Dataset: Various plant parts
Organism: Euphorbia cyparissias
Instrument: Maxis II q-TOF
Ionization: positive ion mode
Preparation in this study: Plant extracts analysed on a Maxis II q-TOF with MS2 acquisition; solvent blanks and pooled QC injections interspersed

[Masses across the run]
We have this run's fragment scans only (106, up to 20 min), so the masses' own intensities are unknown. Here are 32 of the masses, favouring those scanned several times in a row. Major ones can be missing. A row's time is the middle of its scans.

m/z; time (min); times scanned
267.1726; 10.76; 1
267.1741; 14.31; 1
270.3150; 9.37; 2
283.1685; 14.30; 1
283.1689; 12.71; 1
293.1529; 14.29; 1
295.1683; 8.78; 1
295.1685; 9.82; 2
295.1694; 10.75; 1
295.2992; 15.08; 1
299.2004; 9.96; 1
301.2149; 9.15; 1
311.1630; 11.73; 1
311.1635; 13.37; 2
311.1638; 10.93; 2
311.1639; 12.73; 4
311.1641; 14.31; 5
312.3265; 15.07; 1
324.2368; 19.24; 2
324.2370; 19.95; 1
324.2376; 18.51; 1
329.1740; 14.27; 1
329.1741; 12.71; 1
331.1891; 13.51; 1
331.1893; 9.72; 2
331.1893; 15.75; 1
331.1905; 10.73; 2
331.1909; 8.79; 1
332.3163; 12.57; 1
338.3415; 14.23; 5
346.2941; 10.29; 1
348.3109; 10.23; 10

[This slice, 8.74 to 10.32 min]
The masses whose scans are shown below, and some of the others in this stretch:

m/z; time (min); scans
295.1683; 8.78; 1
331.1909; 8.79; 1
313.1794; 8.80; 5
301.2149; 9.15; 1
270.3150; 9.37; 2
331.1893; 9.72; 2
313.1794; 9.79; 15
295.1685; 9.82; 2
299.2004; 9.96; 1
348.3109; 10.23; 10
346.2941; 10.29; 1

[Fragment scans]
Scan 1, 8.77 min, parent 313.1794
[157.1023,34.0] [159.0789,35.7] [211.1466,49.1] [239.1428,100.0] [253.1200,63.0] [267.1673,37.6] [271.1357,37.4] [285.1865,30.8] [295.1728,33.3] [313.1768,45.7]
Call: Tentative composition C20H25O3+.
Annotated peaks:
- m/z 157.1023 C12H13+
- m/z 159.0789 C11H11O+
- m/z 211.1466 C16H19+
- m/z 239.1428 C17H19O+ loss of C3H6O2
- m/z 253.1200 C17H17O2+ loss of C3H8O
- m/z 285.1865 C19H25O2+ loss of CO
- m/z 313.1768 C20H25O3+ precursor

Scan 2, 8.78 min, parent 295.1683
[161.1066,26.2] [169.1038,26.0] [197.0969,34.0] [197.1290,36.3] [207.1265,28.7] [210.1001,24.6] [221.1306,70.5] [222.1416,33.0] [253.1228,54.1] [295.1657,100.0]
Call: Tentative composition C20H23O2+. Some main peaks are unassigned, so the spectrum may be mixed.

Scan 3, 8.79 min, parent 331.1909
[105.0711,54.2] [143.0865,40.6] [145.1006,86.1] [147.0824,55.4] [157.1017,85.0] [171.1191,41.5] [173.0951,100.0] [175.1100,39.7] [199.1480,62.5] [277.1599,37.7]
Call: Ion formula C20H27O4+; adduct and structure open.
Annotated peaks:
- m/z 105.0711 C8H9+
- m/z 143.0865 C11H11+
- m/z 145.1006 C11H13+
- m/z 157.1017 C12H13+
- m/z 173.0951 C12H13O+
- m/z 175.1100 C12H15O+
- m/z 199.1480 C15H19+
- m/z 277.1599 C20H21O+ loss of 3 H2O

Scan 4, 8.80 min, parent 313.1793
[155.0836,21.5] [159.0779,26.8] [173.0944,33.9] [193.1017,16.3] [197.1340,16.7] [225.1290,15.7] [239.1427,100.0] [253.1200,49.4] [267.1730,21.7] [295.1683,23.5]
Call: Ion formula C20H25O3+; adduct and structure open.
Annotated peaks:
- m/z 155.0836 C12H11+
- m/z 173.0944 C12H13O+
- m/z 193.1017 C15H13+
- m/z 197.1340 C15H17+
- m/z 225.1290 C16H17O+ loss of C4H8O2
- m/z 239.1427 C17H19O+ loss of C3H6O2
- m/z 253.1200 C17H17O2+ loss of C3H8O
- m/z 267.1730 C19H23O+ loss of CH2O2
- m/z 295.1683 C20H23O2+ loss of H2O

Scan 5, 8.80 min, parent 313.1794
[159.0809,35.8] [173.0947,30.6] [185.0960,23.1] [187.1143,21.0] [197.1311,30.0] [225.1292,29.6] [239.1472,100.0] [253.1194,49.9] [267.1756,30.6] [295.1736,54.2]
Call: C20H25O3+; most likely C20H24O3 as [M+H]+. No structure assigned.
Annotated peaks:
- m/z 159.0809 C11H11O+
- m/z 173.0947 C12H13O+
- m/z 185.0960 C13H13O+
- m/z 197.1311 C15H17+
- m/z 225.1292 C16H17O+ loss of C4H8O2
- m/z 253.1194 C17H17O2+ loss of C3H8O
- m/z 267.1756 C19H23O+ loss of CH2O2

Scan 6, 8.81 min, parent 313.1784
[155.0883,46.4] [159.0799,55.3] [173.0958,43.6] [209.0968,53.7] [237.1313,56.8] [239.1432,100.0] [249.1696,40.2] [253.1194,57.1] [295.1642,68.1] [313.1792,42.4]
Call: C20H25O3+; most likely C20H24O3 as [M+H]+. No structure assigned.
Annotated peaks:
- m/z 159.0799 C11H11O+
- m/z 173.0958 C12H13O+
- m/z 209.0968 C15H13O+
- m/z 239.1432 C17H19O+ loss of C3H6O2
- m/z 253.1194 C17H17O2+ loss of C3H8O
- m/z 313.1792 C20H25O3+ precursor

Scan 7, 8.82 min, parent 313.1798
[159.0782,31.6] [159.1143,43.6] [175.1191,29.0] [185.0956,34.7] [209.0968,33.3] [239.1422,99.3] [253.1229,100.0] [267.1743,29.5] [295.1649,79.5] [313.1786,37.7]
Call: C20H25O3+; most likely C20H24O3 as [M+H]+. No structure assigned.
Annotated peaks:
- m/z 159.0782 C11H11O+
- m/z 185.0956 C13H13O+
- m/z 209.0968 C15H13O+
- m/z 239.1422 C17H19O+ loss of C3H6O2
- m/z 253.1229 C17H17O2+ loss of C3H8O
- m/z 267.1743 C19H23O+ loss of CH2O2
- m/z 313.1786 C20H25O3+ precursor

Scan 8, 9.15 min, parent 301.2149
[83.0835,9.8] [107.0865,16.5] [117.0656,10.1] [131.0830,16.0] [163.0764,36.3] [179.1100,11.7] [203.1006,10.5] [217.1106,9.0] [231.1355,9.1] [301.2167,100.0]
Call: Tentative composition C20H29O2+.
Possible structures for C20H28O2 [M+H]+ (probability):
- Jolkinolide E, CC1=C2C=C3CCC4C(C)(C)CCCC4(C)C3CC2OC1=O: 15%
- Etynodiol, C#CC1(O)CCC2C3CCC4=CC(O)CCC4C3CCC21C: 15%
- CCc1c(C(=O)O)ccc2c1CCC1C(C)(C)CCCC21C: 5%
- other: 65%
Annotated peaks:
- m/z 83.0835 C6H11+
- m/z 107.0865 C8H11+
- m/z 163.0764 C10H11O2+
- m/z 231.1355 C15H19O2+ loss of C5H10
- m/z 301.2167 C20H29O2+ precursor

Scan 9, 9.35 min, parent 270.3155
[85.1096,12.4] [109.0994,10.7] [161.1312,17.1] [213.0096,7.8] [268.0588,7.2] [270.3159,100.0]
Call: Tentative composition C18H40N+.

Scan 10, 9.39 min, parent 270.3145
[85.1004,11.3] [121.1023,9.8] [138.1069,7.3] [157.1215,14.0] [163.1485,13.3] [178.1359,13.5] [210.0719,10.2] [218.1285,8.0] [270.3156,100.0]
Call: Tentative composition C18H40N+.

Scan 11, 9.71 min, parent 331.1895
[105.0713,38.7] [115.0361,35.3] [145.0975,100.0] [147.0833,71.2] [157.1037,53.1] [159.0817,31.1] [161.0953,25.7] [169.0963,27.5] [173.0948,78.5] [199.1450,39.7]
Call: Tentative composition C20H27O4+. Some main peaks are unassigned, so the spectrum may be mixed.

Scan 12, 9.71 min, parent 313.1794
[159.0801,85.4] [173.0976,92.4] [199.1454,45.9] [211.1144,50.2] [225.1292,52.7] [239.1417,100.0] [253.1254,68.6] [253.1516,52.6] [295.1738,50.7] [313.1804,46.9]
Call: Ion formula C20H25O3+; adduct and structure open.
Annotated peaks:
- m/z 159.0801 C11H11O+
- m/z 173.0976 C12H13O+
- m/z 199.1454 C15H19+
- m/z 225.1292 C16H17O+ loss of C4H8O2
- m/z 239.1417 C17H19O+ loss of C3H6O2
- m/z 313.1804 C20H25O3+ precursor

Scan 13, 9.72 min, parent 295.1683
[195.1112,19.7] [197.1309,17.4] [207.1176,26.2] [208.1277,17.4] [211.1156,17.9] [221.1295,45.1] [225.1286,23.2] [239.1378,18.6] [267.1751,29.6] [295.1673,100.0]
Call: C20H23O2+; most likely C20H22O2 as [M+H]+. No structure assigned.

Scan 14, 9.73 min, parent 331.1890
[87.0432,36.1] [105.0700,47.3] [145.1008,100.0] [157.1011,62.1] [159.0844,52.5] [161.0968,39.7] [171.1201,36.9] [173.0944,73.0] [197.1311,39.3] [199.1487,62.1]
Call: Tentative composition C20H27O4+. This ion alone may not settle the call.
Annotated peaks:
- m/z 87.0432 C4H7O2+
- m/z 105.0700 C8H9+
- m/z 145.1008 C11H13+
- m/z 157.1011 C12H13+
- m/z 161.0968 C11H13O+
- m/z 173.0944 C12H13O+
- m/z 197.1311 C15H17+
- m/z 199.1487 C15H19+

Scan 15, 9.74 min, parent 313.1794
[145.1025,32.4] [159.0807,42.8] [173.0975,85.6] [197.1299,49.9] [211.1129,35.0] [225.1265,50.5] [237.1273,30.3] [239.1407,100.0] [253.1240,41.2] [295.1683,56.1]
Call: Ion formula C20H25O3+; adduct and structure open.
Annotated peaks:
- m/z 145.1025 C11H13+
- m/z 159.0807 C11H11O+
- m/z 173.0975 C12H13O+
- m/z 197.1299 C15H17+
- m/z 211.1129 C15H15O+
- m/z 225.1265 C16H17O+ loss of C4H8O2
- m/z 237.1273 C17H17O+ loss of C3H8O2
- m/z 239.1407 C17H19O+ loss of C3H6O2
- m/z 253.1240 C17H17O2+ loss of C3H8O
- m/z 295.1683 C20H23O2+ loss of H2O

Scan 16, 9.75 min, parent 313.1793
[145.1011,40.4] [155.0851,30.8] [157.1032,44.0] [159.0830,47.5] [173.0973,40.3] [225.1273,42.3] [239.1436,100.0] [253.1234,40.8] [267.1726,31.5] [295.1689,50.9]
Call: Ion formula C20H25O3+; adduct and structure open.
Annotated peaks:
- m/z 145.1011 C11H13+
- m/z 155.0851 C12H11+
- m/z 173.0973 C12H13O+
- m/z 225.1273 C16H17O+ loss of C4H8O2
- m/z 239.1436 C17H19O+ loss of C3H6O2
- m/z 253.1234 C17H17O2+ loss of C3H8O
- m/z 267.1726 C19H23O+ loss of CH2O2
- m/z 295.1689 C20H23O2+ loss of H2O

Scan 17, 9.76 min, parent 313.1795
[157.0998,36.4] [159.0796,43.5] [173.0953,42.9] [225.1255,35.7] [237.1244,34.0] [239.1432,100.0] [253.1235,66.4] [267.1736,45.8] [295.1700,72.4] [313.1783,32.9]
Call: Ion formula C20H25O3+; adduct and structure open.
Annotated peaks:
- m/z 157.0998 C12H13+
- m/z 159.0796 C11H11O+
- m/z 173.0953 C12H13O+
- m/z 225.1255 C16H17O+ loss of C4H8O2
- m/z 237.1244 C17H17O+ loss of C3H8O2
- m/z 239.1432 C17H19O+ loss of C3H6O2
- m/z 253.1235 C17H17O2+ loss of C3H8O
- m/z 267.1736 C19H23O+ loss of CH2O2
- m/z 295.1700 C20H23O2+ loss of H2O
- m/z 313.1783 C20H25O3+ precursor

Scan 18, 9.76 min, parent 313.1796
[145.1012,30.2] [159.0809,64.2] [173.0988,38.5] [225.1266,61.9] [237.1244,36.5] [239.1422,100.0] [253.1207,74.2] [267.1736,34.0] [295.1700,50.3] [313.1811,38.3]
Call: Ion formula C20H25O3+; adduct and structure open.
Annotated peaks:
- m/z 145.1012 C11H13+
- m/z 159.0809 C11H11O+
- m/z 225.1266 C16H17O+ loss of C4H8O2
- m/z 237.1244 C17H17O+ loss of C3H8O2
- m/z 239.1422 C17H19O+ loss of C3H6O2
- m/z 253.1207 C17H17O2+ loss of C3H8O
- m/z 267.1736 C19H23O+ loss of CH2O2
- m/z 295.1700 C20H23O2+ loss of H2O
- m/z 313.1811 C20H25O3+ precursor

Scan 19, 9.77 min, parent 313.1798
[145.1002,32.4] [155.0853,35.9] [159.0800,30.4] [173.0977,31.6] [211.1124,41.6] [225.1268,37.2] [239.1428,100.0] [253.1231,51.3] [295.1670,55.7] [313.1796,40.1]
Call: Ion formula C20H25O3+; adduct and structure open.
Annotated peaks:
- m/z 145.1002 C11H13+
- m/z 155.0853 C12H11+
- m/z 159.0800 C11H11O+
- m/z 173.0977 C12H13O+
- m/z 211.1124 C15H15O+
- m/z 225.1268 C16H17O+ loss of C4H8O2
- m/z 239.1428 C17H19O+ loss of C3H6O2
- m/z 253.1231 C17H17O2+ loss of C3H8O
- m/z 295.1670 C20H23O2+ loss of H2O
- m/z 313.1796 C20H25O3+ precursor

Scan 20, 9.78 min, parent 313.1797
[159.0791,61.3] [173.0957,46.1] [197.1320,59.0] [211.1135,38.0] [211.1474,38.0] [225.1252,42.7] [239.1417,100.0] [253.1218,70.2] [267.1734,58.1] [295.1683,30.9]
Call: Ion formula C20H25O3+; adduct and structure open.
Annotated peaks:
- m/z 159.0791 C11H11O+
- m/z 173.0957 C12H13O+
- m/z 197.1320 C15H17+
- m/z 211.1135 C15H15O+
- m/z 211.1474 C16H19+
- m/z 225.1252 C16H17O+ loss of C4H8O2
- m/z 239.1417 C17H19O+ loss of C3H6O2
- m/z 253.1218 C17H17O2+ loss of C3H8O
- m/z 267.1734 C19H23O+ loss of CH2O2
- m/z 295.1683 C20H23O2+ loss of H2O

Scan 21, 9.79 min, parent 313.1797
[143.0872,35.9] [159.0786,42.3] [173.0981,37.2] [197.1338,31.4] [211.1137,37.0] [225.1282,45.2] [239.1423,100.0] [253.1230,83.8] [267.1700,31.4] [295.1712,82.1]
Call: Ion formula C20H25O3+; adduct and structure open.
Annotated peaks:
- m/z 159.0786 C11H11O+
- m/z 197.1338 C15H17+
- m/z 211.1137 C15H15O+
- m/z 225.1282 C16H17O+ loss of C4H8O2
- m/z 239.1423 C17H19O+ loss of C3H6O2
- m/z 253.1230 C17H17O2+ loss of C3H8O
- m/z 295.1712 C20H23O2+ loss of H2O

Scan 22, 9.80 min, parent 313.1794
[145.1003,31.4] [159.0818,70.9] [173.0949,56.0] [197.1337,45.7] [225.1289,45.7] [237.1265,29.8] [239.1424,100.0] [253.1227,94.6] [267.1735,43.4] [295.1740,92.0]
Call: Ion formula C20H25O3+; adduct and structure open.
Annotated peaks:
- m/z 145.1003 C11H13+
- m/z 159.0818 C11H11O+
- m/z 173.0949 C12H13O+
- m/z 197.1337 C15H17+
- m/z 225.1289 C16H17O+ loss of C4H8O2
- m/z 237.1265 C17H17O+ loss of C3H8O2
- m/z 239.1424 C17H19O+ loss of C3H6O2
- m/z 253.1227 C17H17O2+ loss of C3H8O
- m/z 267.1735 C19H23O+ loss of CH2O2

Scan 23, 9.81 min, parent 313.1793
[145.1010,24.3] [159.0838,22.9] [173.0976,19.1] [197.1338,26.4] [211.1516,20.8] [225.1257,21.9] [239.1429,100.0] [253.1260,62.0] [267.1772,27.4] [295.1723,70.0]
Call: Ion formula C20H25O3+; adduct and structure open.
Annotated peaks:
- m/z 145.1010 C11H13+
- m/z 173.0976 C12H13O+
- m/z 197.1338 C15H17+
- m/z 225.1257 C16H17O+ loss of C4H8O2
- m/z 239.1429 C17H19O+ loss of C3H6O2

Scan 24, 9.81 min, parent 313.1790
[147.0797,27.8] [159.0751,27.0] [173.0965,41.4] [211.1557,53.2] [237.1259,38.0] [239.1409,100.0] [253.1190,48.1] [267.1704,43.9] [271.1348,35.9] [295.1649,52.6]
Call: C20H25O3+; most likely C20H24O3 as [M+H]+. No structure assigned.
Annotated peaks:
- m/z 147.0797 C10H11O+
- m/z 173.0965 C12H13O+
- m/z 237.1259 C17H17O+ loss of C3H8O2
- m/z 239.1409 C17H19O+ loss of C3H6O2
- m/z 253.1190 C17H17O2+ loss of C3H8O
- m/z 271.1348 C17H19O3+ loss of C3H6

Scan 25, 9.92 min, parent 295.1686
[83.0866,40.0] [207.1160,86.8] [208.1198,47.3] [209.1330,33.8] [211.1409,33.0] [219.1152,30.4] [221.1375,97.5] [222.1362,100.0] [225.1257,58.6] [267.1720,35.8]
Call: Tentative composition C20H23O2+.

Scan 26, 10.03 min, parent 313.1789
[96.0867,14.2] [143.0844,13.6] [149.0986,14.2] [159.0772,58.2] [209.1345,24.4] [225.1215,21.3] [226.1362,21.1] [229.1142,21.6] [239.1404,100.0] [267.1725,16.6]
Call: C20H25O3+; most likely C20H24O3 as [M+H]+. No structure assigned.
Possible structures for C20H24O3 [M+H]+ (probability):
- ethyl 2-[2-(2,5-dimethylphenyl)-3,6-dimethylphenoxy]acetate, CCOC(=O)COc1c(C)ccc(C)c1-c1cc(C)ccc1C: 14%
- other: 86%
Annotated peaks:
- m/z 143.0844 C11H11+
- m/z 209.1345 C16H17+
- m/z 239.1404 C17H19O+ loss of C3H6O2
- m/z 267.1725 C19H23O+ loss of CH2O2

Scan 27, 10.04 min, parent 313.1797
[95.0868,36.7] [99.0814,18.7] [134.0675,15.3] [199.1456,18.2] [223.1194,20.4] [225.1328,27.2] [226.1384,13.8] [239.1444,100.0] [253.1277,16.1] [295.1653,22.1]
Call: Ion formula C20H25O3+; adduct and structure open.
Annotated peaks:
- m/z 95.0868 C7H11+
- m/z 99.0814 C6H11O+
- m/z 199.1456 C15H19+
- m/z 239.1444 C17H19O+ loss of C3H6O2
- m/z 295.1653 C20H23O2+ loss of H2O

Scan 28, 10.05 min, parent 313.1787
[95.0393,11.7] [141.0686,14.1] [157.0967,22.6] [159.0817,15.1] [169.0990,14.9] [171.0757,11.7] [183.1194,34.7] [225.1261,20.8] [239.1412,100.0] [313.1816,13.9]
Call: C20H25O3+; most likely C20H24O3 as [M+H]+. No structure assigned.
Annotated peaks:
- m/z 141.0686 C11H9+
- m/z 159.0817 C11H11O+
- m/z 169.0990 C13H13+
- m/z 225.1261 C16H17O+ loss of C4H8O2
- m/z 239.1412 C17H19O+ loss of C3H6O2
- m/z 313.1816 C20H25O3+ precursor

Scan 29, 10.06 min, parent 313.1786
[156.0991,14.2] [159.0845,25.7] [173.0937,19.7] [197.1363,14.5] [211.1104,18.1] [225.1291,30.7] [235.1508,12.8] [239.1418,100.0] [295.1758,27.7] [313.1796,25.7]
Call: C20H25O3+; most likely C20H24O3 as [M+H]+. No structure assigned.
Annotated peaks:
- m/z 173.0937 C12H13O+
- m/z 211.1104 C15H15O+
- m/z 225.1291 C16H17O+ loss of C4H8O2
- m/z 239.1418 C17H19O+ loss of C3H6O2
- m/z 313.1796 C20H25O3+ precursor

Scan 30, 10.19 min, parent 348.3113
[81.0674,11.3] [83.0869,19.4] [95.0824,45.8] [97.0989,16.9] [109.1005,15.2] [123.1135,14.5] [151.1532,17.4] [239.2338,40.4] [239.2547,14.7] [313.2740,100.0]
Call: Ion formula C19H42NO4+; adduct and structure open. This scan alone may not settle the call.
Annotated peaks:
- m/z 83.0869 C6H11+
- m/z 109.1005 C8H13+
- m/z 239.2338 C16H31O+
- m/z 313.2740 C19H37O3+ loss of H2O + NH3

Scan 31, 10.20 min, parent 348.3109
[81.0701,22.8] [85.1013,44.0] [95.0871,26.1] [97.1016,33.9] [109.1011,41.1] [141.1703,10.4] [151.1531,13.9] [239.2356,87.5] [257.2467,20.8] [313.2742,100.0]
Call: Tentative: MG 16:0 (C19H38O4, [M+NH4]+). The spectrum gives chain length, not branching or attachment site. Compound class: monoacylglycerol.
Annotated peaks:
- m/z 81.0701 C6H9+
- m/z 85.1013 C6H13+
- m/z 95.0871 C7H11+
- m/z 97.1016 C7H13+
- m/z 109.1011 C8H13+
- m/z 239.2356 C16H31O+
- m/z 257.2467 C16H33O2+ loss of C3H9NO2
- m/z 313.2742 C19H37O3+ loss of H2O + NH3

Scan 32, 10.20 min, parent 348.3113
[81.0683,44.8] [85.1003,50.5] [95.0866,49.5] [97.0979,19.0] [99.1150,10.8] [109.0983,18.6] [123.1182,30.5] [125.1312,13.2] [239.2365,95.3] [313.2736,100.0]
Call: Tentative: MG 16:0 (C19H38O4, [M+NH4]+). Compound class: monoacylglycerol.
Annotated peaks:
- m/z 81.0683 C6H9+
- m/z 85.1003 C6H13+
- m/z 95.0866 C7H11+
- m/z 123.1182 C9H15+
- m/z 239.2365 C16H31O+
- m/z 313.2736 C19H37O3+ loss of H2O + NH3

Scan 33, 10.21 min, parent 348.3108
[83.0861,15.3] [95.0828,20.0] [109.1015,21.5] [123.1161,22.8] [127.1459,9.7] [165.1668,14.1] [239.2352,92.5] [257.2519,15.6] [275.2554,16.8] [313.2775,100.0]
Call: Ion formula C19H42NO4+; adduct and structure open. This scan alone may not settle the call.
Annotated peaks:
- m/z 83.0861 C6H11+
- m/z 109.1015 C8H13+
- m/z 123.1161 C9H15+
- m/z 239.2352 C16H31O+
- m/z 275.2554 C16H35O3+ loss of C3H7NO

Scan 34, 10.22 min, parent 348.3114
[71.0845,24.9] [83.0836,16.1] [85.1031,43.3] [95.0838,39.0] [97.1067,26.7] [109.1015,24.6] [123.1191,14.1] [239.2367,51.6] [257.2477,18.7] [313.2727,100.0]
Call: Likely the lipid MG 16:0 (C19H38O4, [M+NH4]+).
Annotated peaks:
- m/z 71.0845 C5H11+
- m/z 83.0836 C6H11+
- m/z 95.0838 C7H11+
- m/z 109.1015 C8H13+
- m/z 239.2367 C16H31O+
- m/z 257.2477 C16H33O2+ loss of C3H9NO2
- m/z 313.2727 C19H37O3+ loss of H2O + NH3

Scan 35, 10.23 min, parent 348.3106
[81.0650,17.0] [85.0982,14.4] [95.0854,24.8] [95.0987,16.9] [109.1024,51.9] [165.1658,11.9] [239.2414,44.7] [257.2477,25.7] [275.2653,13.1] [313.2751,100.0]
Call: Likely the lipid MG 16:0 (C19H38O4, [M+NH4]+).
Annotated peaks:
- m/z 95.0854 C7H11+
- m/z 109.1024 C8H13+
- m/z 257.2477 C16H33O2+ loss of C3H9NO2
- m/z 313.2751 C19H37O3+ loss of H2O + NH3

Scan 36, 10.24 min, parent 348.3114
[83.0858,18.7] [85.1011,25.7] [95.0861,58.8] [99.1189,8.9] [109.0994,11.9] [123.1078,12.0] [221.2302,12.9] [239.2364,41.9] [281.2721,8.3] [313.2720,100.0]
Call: [M+NH4]+ of C19H38O4. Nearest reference: MG 16:0; the fit is partial.
Annotated peaks:
- m/z 83.0858 C6H11+
- m/z 85.1011 C6H13+
- m/z 95.0861 C7H11+
- m/z 109.0994 C8H13+
- m/z 239.2364 C16H31O+
- m/z 313.2720 C19H37O3+ loss of H2O + NH3

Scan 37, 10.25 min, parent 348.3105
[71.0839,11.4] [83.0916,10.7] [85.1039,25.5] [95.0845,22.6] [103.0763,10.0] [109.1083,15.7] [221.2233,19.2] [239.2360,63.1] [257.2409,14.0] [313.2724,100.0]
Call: Likely the lipid MG 16:0 (C19H38O4, [M+NH4]+).
Annotated peaks:
- m/z 71.0839 C5H11+
- m/z 95.0845 C7H11+
- m/z 103.0763 C5H11O2+
- m/z 239.2360 C16H31O+
- m/z 313.2724 C19H37O3+ loss of H2O + NH3

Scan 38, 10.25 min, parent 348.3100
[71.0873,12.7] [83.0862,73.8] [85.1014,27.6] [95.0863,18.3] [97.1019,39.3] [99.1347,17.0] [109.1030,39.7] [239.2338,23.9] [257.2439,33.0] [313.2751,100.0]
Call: Likely the lipid MG 16:0 (C19H38O4, [M+NH4]+).
Annotated peaks:
- m/z 71.0873 C5H11+
- m/z 83.0862 C6H11+
- m/z 85.1014 C6H13+
- m/z 95.0863 C7H11+
- m/z 97.1019 C7H13+
- m/z 239.2338 C16H31O+
- m/z 257.2439 C16H33O2+ loss of C3H9NO2
- m/z 313.2751 C19H37O3+ loss of H2O + NH3

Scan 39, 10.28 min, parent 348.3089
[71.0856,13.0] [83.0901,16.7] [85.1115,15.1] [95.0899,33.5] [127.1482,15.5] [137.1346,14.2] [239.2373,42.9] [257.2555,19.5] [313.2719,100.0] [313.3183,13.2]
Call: Ion formula C19H42NO4+; adduct and structure open. Class: Glycerolipids.
Annotated peaks:
- m/z 71.0856 C5H11+
- m/z 127.1482 C9H19+
- m/z 239.2373 C16H31O+
- m/z 313.2719 C19H37O3+ loss of H2O + NH3

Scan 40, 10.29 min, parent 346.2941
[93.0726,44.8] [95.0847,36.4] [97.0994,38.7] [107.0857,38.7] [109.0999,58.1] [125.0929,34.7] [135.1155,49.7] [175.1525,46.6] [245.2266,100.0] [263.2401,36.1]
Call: Ion formula C19H40NO4+; adduct and structure open.
Annotated peaks:
- m/z 95.0847 C7H11+
- m/z 97.0994 C7H13+
- m/z 107.0857 C8H11+
- m/z 109.0999 C8H13+
- m/z 135.1155 C10H15+
- m/z 245.2266 C18H29+

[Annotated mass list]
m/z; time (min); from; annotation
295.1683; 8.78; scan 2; tentatively C20H23O2+ (the spectrum may be mixed)
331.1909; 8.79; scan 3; C20H27O4+
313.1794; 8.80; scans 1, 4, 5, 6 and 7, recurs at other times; probably C20H24O3 [M+H]+ (perhaps background, or a peak's tail)
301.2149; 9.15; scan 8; tentatively C20H29O2+
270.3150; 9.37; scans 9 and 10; tentatively C18H40N+
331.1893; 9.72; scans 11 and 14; tentatively C20H27O4+ (the spectrum may be mixed)
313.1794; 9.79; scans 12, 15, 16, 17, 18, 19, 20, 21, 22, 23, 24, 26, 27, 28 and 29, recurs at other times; probably C20H24O3 [M+H]+ (perhaps background, or a peak's tail)
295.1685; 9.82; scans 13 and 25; probably C20H22O2 [M+H]+
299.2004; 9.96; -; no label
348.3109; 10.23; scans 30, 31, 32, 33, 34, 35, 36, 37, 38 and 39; likely MG 16:0, C19H38O4 [M+NH4]+
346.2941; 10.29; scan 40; C19H40NO4+